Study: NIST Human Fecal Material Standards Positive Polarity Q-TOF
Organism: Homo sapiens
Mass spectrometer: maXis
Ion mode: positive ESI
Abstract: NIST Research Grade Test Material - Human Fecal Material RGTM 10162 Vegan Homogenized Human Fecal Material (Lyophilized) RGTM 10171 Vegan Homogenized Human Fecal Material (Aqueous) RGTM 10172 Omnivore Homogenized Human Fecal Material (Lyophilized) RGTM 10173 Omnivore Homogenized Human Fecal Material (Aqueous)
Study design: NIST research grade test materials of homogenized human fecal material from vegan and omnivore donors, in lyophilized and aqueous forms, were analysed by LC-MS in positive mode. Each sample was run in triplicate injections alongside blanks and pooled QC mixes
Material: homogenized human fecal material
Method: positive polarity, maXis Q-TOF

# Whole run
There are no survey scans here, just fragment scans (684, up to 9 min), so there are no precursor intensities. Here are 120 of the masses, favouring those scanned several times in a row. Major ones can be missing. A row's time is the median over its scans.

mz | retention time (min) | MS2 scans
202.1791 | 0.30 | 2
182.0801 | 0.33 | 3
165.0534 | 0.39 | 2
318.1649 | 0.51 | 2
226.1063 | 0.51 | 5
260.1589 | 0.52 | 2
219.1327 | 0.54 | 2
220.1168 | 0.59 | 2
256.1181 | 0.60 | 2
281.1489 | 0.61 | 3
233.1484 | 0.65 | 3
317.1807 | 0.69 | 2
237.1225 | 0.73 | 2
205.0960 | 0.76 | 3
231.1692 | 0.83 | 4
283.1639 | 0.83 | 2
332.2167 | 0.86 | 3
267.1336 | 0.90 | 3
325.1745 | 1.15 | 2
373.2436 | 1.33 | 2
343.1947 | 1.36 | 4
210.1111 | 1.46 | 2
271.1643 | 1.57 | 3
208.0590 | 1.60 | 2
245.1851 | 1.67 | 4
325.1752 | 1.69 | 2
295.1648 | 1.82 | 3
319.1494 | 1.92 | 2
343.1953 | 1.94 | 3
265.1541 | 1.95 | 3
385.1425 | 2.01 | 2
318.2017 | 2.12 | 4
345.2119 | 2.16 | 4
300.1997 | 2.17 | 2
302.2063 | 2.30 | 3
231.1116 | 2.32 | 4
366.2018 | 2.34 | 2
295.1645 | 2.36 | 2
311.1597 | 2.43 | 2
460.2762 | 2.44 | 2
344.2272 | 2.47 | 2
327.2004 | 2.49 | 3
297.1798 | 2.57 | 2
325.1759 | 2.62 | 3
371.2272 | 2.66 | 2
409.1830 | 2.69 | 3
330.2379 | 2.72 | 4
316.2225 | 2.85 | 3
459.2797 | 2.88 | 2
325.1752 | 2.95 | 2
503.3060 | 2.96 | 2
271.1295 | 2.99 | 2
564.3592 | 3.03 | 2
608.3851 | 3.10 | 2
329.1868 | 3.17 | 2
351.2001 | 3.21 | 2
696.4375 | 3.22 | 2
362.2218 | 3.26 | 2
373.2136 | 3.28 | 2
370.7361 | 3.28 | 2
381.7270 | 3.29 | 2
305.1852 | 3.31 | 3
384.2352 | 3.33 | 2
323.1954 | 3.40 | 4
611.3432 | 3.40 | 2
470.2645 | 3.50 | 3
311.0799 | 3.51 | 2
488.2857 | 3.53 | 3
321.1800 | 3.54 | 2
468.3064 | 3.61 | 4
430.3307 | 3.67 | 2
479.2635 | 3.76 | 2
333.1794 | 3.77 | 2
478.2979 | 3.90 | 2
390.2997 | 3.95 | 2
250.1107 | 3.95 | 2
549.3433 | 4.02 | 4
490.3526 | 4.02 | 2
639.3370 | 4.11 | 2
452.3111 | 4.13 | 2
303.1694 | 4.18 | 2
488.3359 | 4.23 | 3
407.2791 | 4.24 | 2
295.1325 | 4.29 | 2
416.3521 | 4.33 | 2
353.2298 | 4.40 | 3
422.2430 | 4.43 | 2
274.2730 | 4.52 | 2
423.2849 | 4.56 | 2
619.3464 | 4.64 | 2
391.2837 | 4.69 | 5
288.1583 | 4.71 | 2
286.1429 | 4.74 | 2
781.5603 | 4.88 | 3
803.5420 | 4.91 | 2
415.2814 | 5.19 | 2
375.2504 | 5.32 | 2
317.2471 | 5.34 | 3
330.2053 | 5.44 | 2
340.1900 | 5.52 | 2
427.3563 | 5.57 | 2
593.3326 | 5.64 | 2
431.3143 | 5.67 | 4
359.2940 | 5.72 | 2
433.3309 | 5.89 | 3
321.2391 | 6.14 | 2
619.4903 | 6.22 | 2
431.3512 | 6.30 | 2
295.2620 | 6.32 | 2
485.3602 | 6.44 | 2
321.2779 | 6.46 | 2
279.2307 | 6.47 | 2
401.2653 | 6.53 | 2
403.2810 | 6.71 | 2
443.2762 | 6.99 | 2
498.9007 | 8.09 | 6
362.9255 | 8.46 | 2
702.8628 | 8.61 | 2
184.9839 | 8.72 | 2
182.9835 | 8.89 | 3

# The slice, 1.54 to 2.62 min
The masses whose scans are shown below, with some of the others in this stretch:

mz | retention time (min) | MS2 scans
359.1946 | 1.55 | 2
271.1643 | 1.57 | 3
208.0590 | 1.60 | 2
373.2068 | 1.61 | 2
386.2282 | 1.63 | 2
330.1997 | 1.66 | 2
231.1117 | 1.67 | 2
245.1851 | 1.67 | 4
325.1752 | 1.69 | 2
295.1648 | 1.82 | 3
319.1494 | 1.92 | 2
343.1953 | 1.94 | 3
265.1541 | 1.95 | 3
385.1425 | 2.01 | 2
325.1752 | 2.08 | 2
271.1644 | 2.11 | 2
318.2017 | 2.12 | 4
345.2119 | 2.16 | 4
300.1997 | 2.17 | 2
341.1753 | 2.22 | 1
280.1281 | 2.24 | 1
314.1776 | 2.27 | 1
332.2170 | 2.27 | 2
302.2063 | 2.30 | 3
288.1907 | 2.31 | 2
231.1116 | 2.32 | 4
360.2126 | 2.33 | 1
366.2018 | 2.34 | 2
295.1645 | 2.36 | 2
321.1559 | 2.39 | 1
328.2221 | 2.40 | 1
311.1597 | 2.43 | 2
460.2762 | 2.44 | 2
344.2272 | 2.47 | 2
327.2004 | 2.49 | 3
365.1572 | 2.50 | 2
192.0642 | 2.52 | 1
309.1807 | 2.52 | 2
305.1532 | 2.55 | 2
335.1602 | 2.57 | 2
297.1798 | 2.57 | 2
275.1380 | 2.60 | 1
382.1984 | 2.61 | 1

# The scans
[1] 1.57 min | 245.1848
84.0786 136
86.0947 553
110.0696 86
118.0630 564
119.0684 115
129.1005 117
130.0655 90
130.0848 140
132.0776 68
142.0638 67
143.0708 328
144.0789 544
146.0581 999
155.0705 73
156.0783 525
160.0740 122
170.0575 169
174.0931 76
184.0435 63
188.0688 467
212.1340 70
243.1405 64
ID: The ion is C12H25N2O3+. A better scan would help confirm this.

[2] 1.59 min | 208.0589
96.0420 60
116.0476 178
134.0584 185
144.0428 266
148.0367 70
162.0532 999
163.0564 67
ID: Likely formula C10H9NO4 ([M+H]+, ion C10H10NO4+). Estimated probability 1.00. Likely class: Indoles and derivatives.
Peak assignments: 116.0476: C8H6N+ | 134.0584: C8H8NO+ | 144.0428: C9H6NO+ | 148.0367: C8H6NO2+ | 162.0532: C9H8NO2+
Possible structures for C10H9NO4 [M+H]+ (probability): 2-(7-hydroxy-2-oxo-1,3-dihydroindol-3-yl)acetic acid, O=C(O)CC1C(=O)Nc2c(O)cccc21, p=14% | 2-(6-hydroxy-2-oxo-1,3-dihydroindol-3-yl)acetic acid, O=C(O)CC1C(=O)Nc2cc(O)ccc21, p=5% | 2-(5-hydroxy-2-oxo-1,3-dihydroindol-3-yl)acetic acid, O=C(O)CC1C(=O)Nc2ccc(O)cc21 (in silico), p=3% | not listed, p=78%

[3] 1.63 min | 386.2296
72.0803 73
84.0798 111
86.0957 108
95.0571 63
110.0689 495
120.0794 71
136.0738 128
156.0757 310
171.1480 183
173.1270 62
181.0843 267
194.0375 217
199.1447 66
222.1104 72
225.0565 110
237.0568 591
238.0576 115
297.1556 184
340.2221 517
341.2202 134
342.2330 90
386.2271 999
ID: Tentative composition C18H32N3O6+. A better scan would help confirm this. Estimated probability 0.77.
Peak assignments: 72.0803: C4H10N+ | 84.0798: C5H10N+ | 86.0957: C5H12N+ | 110.0689: C5H8N3+ | 120.0794: C8H10N+ | 136.0738: C8H10NO+ | 156.0757: C6H10N3O2+ | 171.1480: C9H19N2O+ | 173.1270: C8H17N2O2+ | 181.0843: C10H13O3+ | 194.0375: C4H8N3O6+ | 199.1447: C15H19+ | 222.1104: C12H16NO3+ | 297.1556: C18H21N2O2+ | 340.2221: C17H30N3O4+ | 342.2330: C17H32N3O4+ | 386.2271: precursor

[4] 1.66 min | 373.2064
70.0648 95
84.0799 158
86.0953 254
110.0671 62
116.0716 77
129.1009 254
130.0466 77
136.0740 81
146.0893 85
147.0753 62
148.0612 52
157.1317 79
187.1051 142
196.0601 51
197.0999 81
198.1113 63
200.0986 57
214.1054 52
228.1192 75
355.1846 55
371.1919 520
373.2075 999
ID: Likely formula C16H28N4O6 ([M+H]+, ion C16H29N4O6+). A better scan would help confirm this. Estimated probability 0.77.
Peak assignments: 70.0648: C4H8N+ | 84.0799: C5H10N+ | 86.0953: C5H12N+ | 129.1009: C6H13N2O+ | 136.0740: C8H10NO+ | 147.0753: C5H11N2O3+ | 157.1317: C8H17N2O+ | 187.1051: C8H15N2O3+ | 198.1113: C10H16NO3+ | 214.1054: C10H16NO4+ | 373.2075: precursor

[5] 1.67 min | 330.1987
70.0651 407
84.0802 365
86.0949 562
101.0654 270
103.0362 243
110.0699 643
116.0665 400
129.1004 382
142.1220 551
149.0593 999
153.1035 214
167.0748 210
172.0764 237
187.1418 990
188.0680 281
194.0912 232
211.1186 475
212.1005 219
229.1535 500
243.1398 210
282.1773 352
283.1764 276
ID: Likely formula C15H27N3O5 ([M+H]+, ion C15H28N3O5+). Estimated probability 0.86. Likely class: Carboxylic acids and derivatives. A better scan would help confirm this.
Peak assignments: 70.0651: C4H8N+ | 84.0802: C5H10N+ | 86.0949: C5H12N+ | 110.0699: C5H8N3+ | 129.1004: C6H13N2O+ | 142.1220: C8H16NO+ | 149.0593: C9H9O2+ | 187.1418: C9H19N2O2+ | 212.1005: C9H14N3O3+ | 229.1535: C11H21N2O3+ | 282.1773: C14H24N3O3+

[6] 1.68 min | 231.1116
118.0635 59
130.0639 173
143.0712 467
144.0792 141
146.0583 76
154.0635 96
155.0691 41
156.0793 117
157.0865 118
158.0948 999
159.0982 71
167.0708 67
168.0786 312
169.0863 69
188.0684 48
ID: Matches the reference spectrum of Tetrahydroharman-3-carboxylic acid. Formula C13H14N2O2, ion [M+H]+, structure CC1NC(C(=O)O)Cc2c1[nH]c1ccccc21.
Peak assignments: 118.0635: C8H8N+ | 130.0639: C9H8N+ indolylmethyl (quinolinium) | 144.0792: C10H10N+ | 146.0583: C9H8NO+ | 154.0635: C11H8N+ | 156.0793: C11H10N+ | 158.0948: C11H12N+ | 168.0786: C12H10N+ | 188.0684: C11H10NO2+

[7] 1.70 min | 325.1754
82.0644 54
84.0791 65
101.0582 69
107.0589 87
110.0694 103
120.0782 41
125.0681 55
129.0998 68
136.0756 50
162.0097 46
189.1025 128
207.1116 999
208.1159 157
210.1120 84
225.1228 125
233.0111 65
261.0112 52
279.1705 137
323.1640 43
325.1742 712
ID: Tentative composition C16H25N2O5+. A better scan would help confirm this. Estimated probability 0.70.
Peak assignments: 82.0644: C5H8N+ | 84.0791: C5H10N+ | 101.0582: C5H9O2+ | 107.0589: C6H7N2+ | 120.0782: C8H10N+ | 129.0998: C6H13N2O+ | 136.0756: C8H10NO+ | 207.1116: C11H15N2O2+ | 210.1120: C11H16NO3+ | 225.1228: C11H17N2O3+ | 325.1742: precursor

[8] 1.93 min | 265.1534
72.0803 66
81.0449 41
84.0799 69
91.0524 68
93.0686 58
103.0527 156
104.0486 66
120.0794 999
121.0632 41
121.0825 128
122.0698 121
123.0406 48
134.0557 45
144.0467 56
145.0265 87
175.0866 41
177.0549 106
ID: Likely formula C14H20N2O3 ([M+H]+, ion C14H21N2O3+). Estimated probability 0.94. Likely class: Carboxylic acids and derivatives.
Peak assignments: 72.0803: C4H10N+ | 81.0449: C4H5N2+ | 84.0799: C5H10N+ | 91.0524: C7H7+ | 93.0686: C7H9+ | 103.0527: C8H7+ | 104.0486: C7H6N+ | 120.0794: C8H10N+ | 121.0632: C8H9O+ | 145.0265: C9H5O2+
Possible structures for C14H20N2O3 [M+H]+ (probability): Phenylalanylvaline, CC(C)C(NC(=O)C(N)Cc1ccccc1)C(=O)O, p=17% | Valylphenylalanine, CC(C)C(N)C(=O)NC(Cc1ccccc1)C(=O)O, p=4% | not listed, p=79%

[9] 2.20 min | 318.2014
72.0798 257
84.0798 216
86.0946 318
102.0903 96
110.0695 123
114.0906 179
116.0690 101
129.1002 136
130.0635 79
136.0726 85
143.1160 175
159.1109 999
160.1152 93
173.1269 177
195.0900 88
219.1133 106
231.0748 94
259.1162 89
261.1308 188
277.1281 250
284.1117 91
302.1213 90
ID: Likely formula C14H27N3O5 ([M+H]+, ion C14H28N3O5+). Estimated probability 0.95. Likely class: Carboxylic acids and derivatives.
Peak assignments: 72.0798: C4H10N+ | 84.0798: C5H10N+ | 86.0946: C5H12N+ | 102.0903: C5H12NO+ | 110.0695: C5H8N3+ | 114.0906: C6H12NO+ | 116.0690: C5H10NO2+ | 129.1002: C6H13N2O+ | 130.0635: C9H8N+ | 143.1160: C7H15N2O+ | 159.1109: C7H15N2O2+ | 173.1269: C8H17N2O2+
Possible structures for C14H27N3O5 [M+H]+ (probability): Ser-Val-Leu, CC(C)CC(NC(=O)C(NC(=O)C(N)CO)C(C)C)C(=O)O, p=8% | Ser-Val-Ile, CCC(C)C(NC(=O)C(NC(=O)C(N)CO)C(C)C)C(=O)O, p=5% | Ser-Leu-Val, CC(C)CC(NC(=O)C(N)CO)C(=O)NC(C(=O)O)C(C)C, p=3% | not listed, p=84%

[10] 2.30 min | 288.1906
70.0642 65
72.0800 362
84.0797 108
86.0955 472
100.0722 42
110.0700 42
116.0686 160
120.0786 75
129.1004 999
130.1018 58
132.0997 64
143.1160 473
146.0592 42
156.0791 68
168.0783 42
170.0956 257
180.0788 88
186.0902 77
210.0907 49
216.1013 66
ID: Likely formula C13H25N3O4 ([M+H]+, ion C13H26N3O4+). Estimated probability 0.93.
Peak assignments: 70.0642: C4H8N+ | 72.0800: C4H10N+ | 84.0797: C5H10N+ | 86.0955: C5H12N+ | 110.0700: C5H8N3+ | 116.0686: C5H10NO2+ | 120.0786: C8H10N+ | 129.1004: C6H13N2O+ | 132.0997: C6H14NO2+ | 143.1160: C7H15N2O+ | 146.0592: C9H8NO+ | 156.0791: C11H10N+ | 170.0956: C12H12N+
Possible structures for C13H25N3O4 [M+H]+ (probability): Gly-Ile-Val, CCC(C)C(NC(=O)CN)C(=O)NC(C(=O)O)C(C)C, p=7% | Gly-Val-Ile, CCC(C)C(NC(=O)C(NC(=O)CN)C(C)C)C(=O)O, p=6% | not listed, p=87%

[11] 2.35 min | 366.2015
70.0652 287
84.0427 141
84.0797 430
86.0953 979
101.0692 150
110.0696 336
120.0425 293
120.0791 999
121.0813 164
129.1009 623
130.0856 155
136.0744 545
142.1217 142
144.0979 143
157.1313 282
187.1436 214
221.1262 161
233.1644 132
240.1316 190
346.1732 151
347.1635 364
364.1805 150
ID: Likely formula C18H27N3O5 ([M+H]+, ion C18H28N3O5+). Estimated probability 0.92.
Peak assignments: 70.0652: C4H8N+ | 84.0427: C4H6NO+ | 84.0797: C5H10N+ | 86.0953: C5H12N+ | 101.0692: C4H9N2O+ | 110.0696: C5H8N3+ | 120.0425: C7H6NO+ | 120.0791: C8H10N+ | 129.1009: C6H13N2O+ | 130.0856: C6H12NO2+ | 136.0744: C8H10NO+ | 142.1217: C8H16NO+ | 157.1313: C8H17N2O+ | 187.1436: C9H19N2O2+ | 221.1262: C12H17N2O2+ | 240.1316: C11H18N3O3+
Possible structures for C18H27N3O5 [M+H]+ (probability): Ala-Leu-Tyr, CC(C)CC(NC(=O)C(C)N)C(=O)NC(Cc1ccc(O)cc1)C(=O)O, p=6% | Leu-Ser-Phe, CC(C)CC(N)C(=O)NC(CO)C(=O)NC(Cc1ccccc1)C(=O)O, p=5% | Leu-Ala-Tyr, CC(C)CC(N)C(=O)NC(C)C(=O)NC(Cc1ccc(O)cc1)C(=O)O, p=4% | Leu-Phe-Ser, CC(C)CC(N)C(=O)NC(Cc1ccccc1)C(=O)NC(CO)C(=O)O, p=4% | Ile-Ala-Tyr, CCC(C)C(N)C(=O)NC(C)C(=O)NC(Cc1ccc(O)cc1)C(=O)O, p=3% | not listed, p=78%

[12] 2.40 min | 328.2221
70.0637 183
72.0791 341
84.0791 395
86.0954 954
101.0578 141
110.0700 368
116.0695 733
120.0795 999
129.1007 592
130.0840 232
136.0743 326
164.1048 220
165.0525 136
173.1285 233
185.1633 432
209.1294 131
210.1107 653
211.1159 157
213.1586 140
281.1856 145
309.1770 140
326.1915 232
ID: Likely formula C16H29N3O4 ([M+H]+, ion C16H30N3O4+). Estimated probability 0.93.
Peak assignments: 70.0637: C4H8N+ | 72.0791: C4H10N+ | 84.0791: C5H10N+ | 86.0954: C5H12N+ | 101.0578: C5H9O2+ | 110.0700: C5H8N3+ | 116.0695: C5H10NO2+ | 120.0795: C8H10N+ | 129.1007: C6H13N2O+ | 130.0840: C6H12NO2+ | 136.0743: C8H10NO+ | 164.1048: C10H14NO+ | 165.0525: C9H9O3+ | 185.1633: C10H21N2O+ | 210.1107: C11H16NO3+ | 213.1586: C11H21N2O2+

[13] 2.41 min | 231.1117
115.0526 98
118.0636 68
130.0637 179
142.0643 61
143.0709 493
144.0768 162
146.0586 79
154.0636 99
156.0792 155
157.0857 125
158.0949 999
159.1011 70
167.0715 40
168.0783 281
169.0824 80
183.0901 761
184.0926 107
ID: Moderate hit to Tetrahydroharman-3-carboxylic acid, CC1NC(C(=O)O)Cc2c1[nH]c1ccccc21; C13H14N2O2 as [M+H]+. The formula is firmer than the structure.
Peak assignments: 115.0526: C9H7+ | 118.0636: C8H8N+ | 130.0637: C9H8N+ | 142.0643: C10H8N+ | 146.0586: C9H8NO+ | 154.0636: C11H8N+ | 156.0792: C11H10N+ | 158.0949: C11H12N+ | 168.0783: C12H10N+

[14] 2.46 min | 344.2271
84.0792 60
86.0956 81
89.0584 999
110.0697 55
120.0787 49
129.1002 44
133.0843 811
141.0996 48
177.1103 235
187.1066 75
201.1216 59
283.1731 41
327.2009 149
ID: heptaethylene glycol, OCCOCCOCCOCCOCCOCCOCCO; C14H30O8, [M+NH4]+. No standard was run. Estimated probability 0.92. Likely class: Organooxygen compounds.
Peak assignments: 89.0584: C4H9O2+ | 133.0843: C6H13O3+ | 177.1103: C8H17O4+ | 283.1731: C12H27O7+
Possible structures for C14H30O8 [M+NH4]+ (probability): heptaethylene glycol, OCCOCCOCCOCCOCCOCCOCCO, p=92% | not listed, p=8%

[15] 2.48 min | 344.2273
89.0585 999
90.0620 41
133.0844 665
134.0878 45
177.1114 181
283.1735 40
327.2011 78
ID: heptaethylene glycol, OCCOCCOCCOCCOCCOCCOCCO; C14H30O8, [M+NH4]+. No standard was run. Estimated probability 0.95. Likely class: Organooxygen compounds.
Peak assignments: 89.0585: C4H9O2+ | 133.0844: C6H13O3+ | 177.1114: C8H17O4+ | 283.1735: C12H27O7+
Possible structures for C14H30O8 [M+NH4]+ (probability): heptaethylene glycol, OCCOCCOCCOCCOCCOCCOCCO, p=95% | not listed, p=5%

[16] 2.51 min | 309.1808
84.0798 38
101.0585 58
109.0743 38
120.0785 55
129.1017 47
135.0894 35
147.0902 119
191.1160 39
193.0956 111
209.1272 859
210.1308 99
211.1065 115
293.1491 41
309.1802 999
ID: Small ions: 129.1017 C6H13N2O+. Candidate ion formulas, none certain: C16H25N2O4+, score 0.35. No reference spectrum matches.

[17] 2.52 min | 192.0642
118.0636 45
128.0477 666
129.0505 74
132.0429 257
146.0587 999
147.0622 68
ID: C10H9NO3, seen as [M+H]+. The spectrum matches (2-oxo-2,3-dihydro-1H-indol-3-yl)acetic acid, N1=C(O)C(CC(=O)O)c2ccccc21 (MSI level 2). The spectrum does not separate it from 2-oxo-1,2,3,4-tetrahydroquinoline-4-carboxylic acid (O=C1CC(C(=O)O)c2ccccc2N1). Belongs to Organoheterocyclic compounds / Indoles and derivatives.
Peak assignments: 118.0636: C8H8N+ | 128.0477: C9H6N+ | 132.0429: C8H6NO+ | 146.0587: C9H8NO+

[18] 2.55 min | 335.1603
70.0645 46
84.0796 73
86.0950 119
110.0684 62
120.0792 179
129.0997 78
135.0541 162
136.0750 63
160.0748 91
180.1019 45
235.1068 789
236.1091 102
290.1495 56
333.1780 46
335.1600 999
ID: Small ions: 136.0750 C8H10NO+, 120.0792 C8H10N+, 86.0950 C5H12N+, 84.0796 C5H10N+, 70.0645 C4H8N+. Commonly read as 120.0792 (phenylalanine immonium), 86.0950 (leucine or isoleucine immonium), though other structures fit. No confident formula. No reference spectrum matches.

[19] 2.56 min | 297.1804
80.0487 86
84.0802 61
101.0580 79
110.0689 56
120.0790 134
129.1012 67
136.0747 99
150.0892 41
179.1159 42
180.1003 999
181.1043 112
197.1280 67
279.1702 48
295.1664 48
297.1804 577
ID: The ion is C15H25N2O4+. Estimated probability 0.96.
Peak assignments: 80.0487: C5H6N+ | 84.0802: C5H10N+ | 101.0580: C5H9O2+ | 120.0790: C8H10N+ | 129.1012: C6H13N2O+ | 136.0747: C8H10NO+ | 150.0892: C9H12NO+ | 179.1159: C10H15N2O+ | 180.1003: C10H14NO2+ | 197.1280: C10H17N2O2+ | 297.1804: precursor

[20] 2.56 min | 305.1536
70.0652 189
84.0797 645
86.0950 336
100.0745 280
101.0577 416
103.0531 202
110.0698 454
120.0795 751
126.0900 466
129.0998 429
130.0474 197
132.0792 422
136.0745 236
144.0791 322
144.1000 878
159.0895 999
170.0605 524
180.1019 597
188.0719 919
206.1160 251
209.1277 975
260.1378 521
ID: Small ions: 132.0792 C9H10N+, 120.0795 C8H10N+, 103.0531 C8H7+, 86.0950 C5H12N+, 84.0797 C5H10N+, 70.0652 C4H8N+. Commonly read as 120.0795 (phenylalanine immonium), 86.0950 (leucine or isoleucine immonium), 84.0797 (lysine or pipecolate immonium), though other structures fit. Candidate ion formulas, none certain: C13H25N2O4S+, score 0.15. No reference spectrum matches.

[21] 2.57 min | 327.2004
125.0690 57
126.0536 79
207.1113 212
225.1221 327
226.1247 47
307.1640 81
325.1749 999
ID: Elutes with scan 14, and the two masses fit one molecule, C14H30O8, as [M+NH4]+ there and [M+H]+ here. The ion is then C14H31O8+.

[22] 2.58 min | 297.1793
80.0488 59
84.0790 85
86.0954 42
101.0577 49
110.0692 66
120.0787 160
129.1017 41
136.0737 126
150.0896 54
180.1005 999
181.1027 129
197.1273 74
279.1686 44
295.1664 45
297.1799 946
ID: The ion is C15H25N2O4+. Estimated probability 0.96.
Peak assignments: 80.0488: C5H6N+ | 84.0790: C5H10N+ | 86.0954: C5H12N+ | 101.0577: C5H9O2+ | 120.0787: C8H10N+ | 129.1017: C6H13N2O+ | 136.0737: C8H10NO+ | 150.0896: C9H12NO+ | 180.1005: C10H14NO2+ | 197.1273: C10H17N2O2+ | 279.1686: C15H23N2O3+ | 297.1799: precursor

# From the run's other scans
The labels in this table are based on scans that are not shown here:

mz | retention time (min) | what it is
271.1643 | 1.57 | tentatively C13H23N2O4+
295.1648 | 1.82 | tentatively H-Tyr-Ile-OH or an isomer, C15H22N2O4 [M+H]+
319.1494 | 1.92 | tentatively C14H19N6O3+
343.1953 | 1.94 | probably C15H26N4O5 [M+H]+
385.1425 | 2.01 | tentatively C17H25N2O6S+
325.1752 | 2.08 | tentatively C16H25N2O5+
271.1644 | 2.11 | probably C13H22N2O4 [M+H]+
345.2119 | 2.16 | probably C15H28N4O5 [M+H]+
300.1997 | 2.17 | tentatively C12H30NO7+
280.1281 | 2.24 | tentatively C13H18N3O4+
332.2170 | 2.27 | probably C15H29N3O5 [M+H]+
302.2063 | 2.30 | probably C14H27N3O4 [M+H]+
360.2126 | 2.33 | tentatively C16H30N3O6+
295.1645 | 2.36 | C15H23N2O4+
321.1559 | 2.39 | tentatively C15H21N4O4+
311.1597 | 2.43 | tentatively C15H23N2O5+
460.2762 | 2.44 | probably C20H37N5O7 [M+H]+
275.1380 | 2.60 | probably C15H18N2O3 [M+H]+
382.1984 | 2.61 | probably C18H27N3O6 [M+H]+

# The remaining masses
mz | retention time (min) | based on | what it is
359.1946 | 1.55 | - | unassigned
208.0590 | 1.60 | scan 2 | probably C10H9NO4 [M+H]+
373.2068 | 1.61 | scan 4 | probably C16H28N4O6 [M+H]+
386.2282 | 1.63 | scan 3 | tentatively C18H32N3O6+
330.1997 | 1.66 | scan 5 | probably C15H27N3O5 [M+H]+
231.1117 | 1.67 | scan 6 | putatively Tetrahydroharman-3-carboxylic acid, C13H14N2O2 [M+H]+
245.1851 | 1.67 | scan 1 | probably C12H25N2O3+
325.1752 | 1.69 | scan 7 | tentatively C16H25N2O5+
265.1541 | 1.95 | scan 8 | probably C14H20N2O3 [M+H]+
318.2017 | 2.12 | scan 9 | probably C14H27N3O5 [M+H]+
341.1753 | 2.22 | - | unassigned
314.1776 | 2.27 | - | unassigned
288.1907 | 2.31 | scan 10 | probably C13H25N3O4 [M+H]+
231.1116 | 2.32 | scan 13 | tentatively Tetrahydroharman-3-carboxylic acid or an isomer, C13H14N2O2 [M+H]+
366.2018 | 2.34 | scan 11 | probably C18H27N3O5 [M+H]+
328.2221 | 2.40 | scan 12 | probably C16H29N3O4 [M+H]+
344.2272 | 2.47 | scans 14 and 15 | heptaethylene glycol, C14H30O8 [M+NH4]+, usually a lab contaminant
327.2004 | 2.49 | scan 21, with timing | probably [M+H]+ of the molecule that gives 344.2272 (heptaethylene glycol), usually a lab contaminant
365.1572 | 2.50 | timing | probably [M+K]+ of the molecule that gives 344.2272 (heptaethylene glycol), usually a lab contaminant
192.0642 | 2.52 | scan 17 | putatively (2-oxo-2,3-dihydro-1H-indol-3-yl)acetic acid or an isomer, C10H9NO3 [M+H]+
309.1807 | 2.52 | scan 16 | unassigned
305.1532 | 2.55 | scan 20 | unassigned
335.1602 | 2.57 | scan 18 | unassigned
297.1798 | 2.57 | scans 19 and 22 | C15H25N2O4+

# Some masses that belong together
- At 2.47 min, 3 masses probably come from one molecule, heptaethylene glycol (C14H30O8), usually a lab contaminant: 344.2272 [M+NH4]+, 327.2004 [M+H]+ and 365.1572 [M+K]+.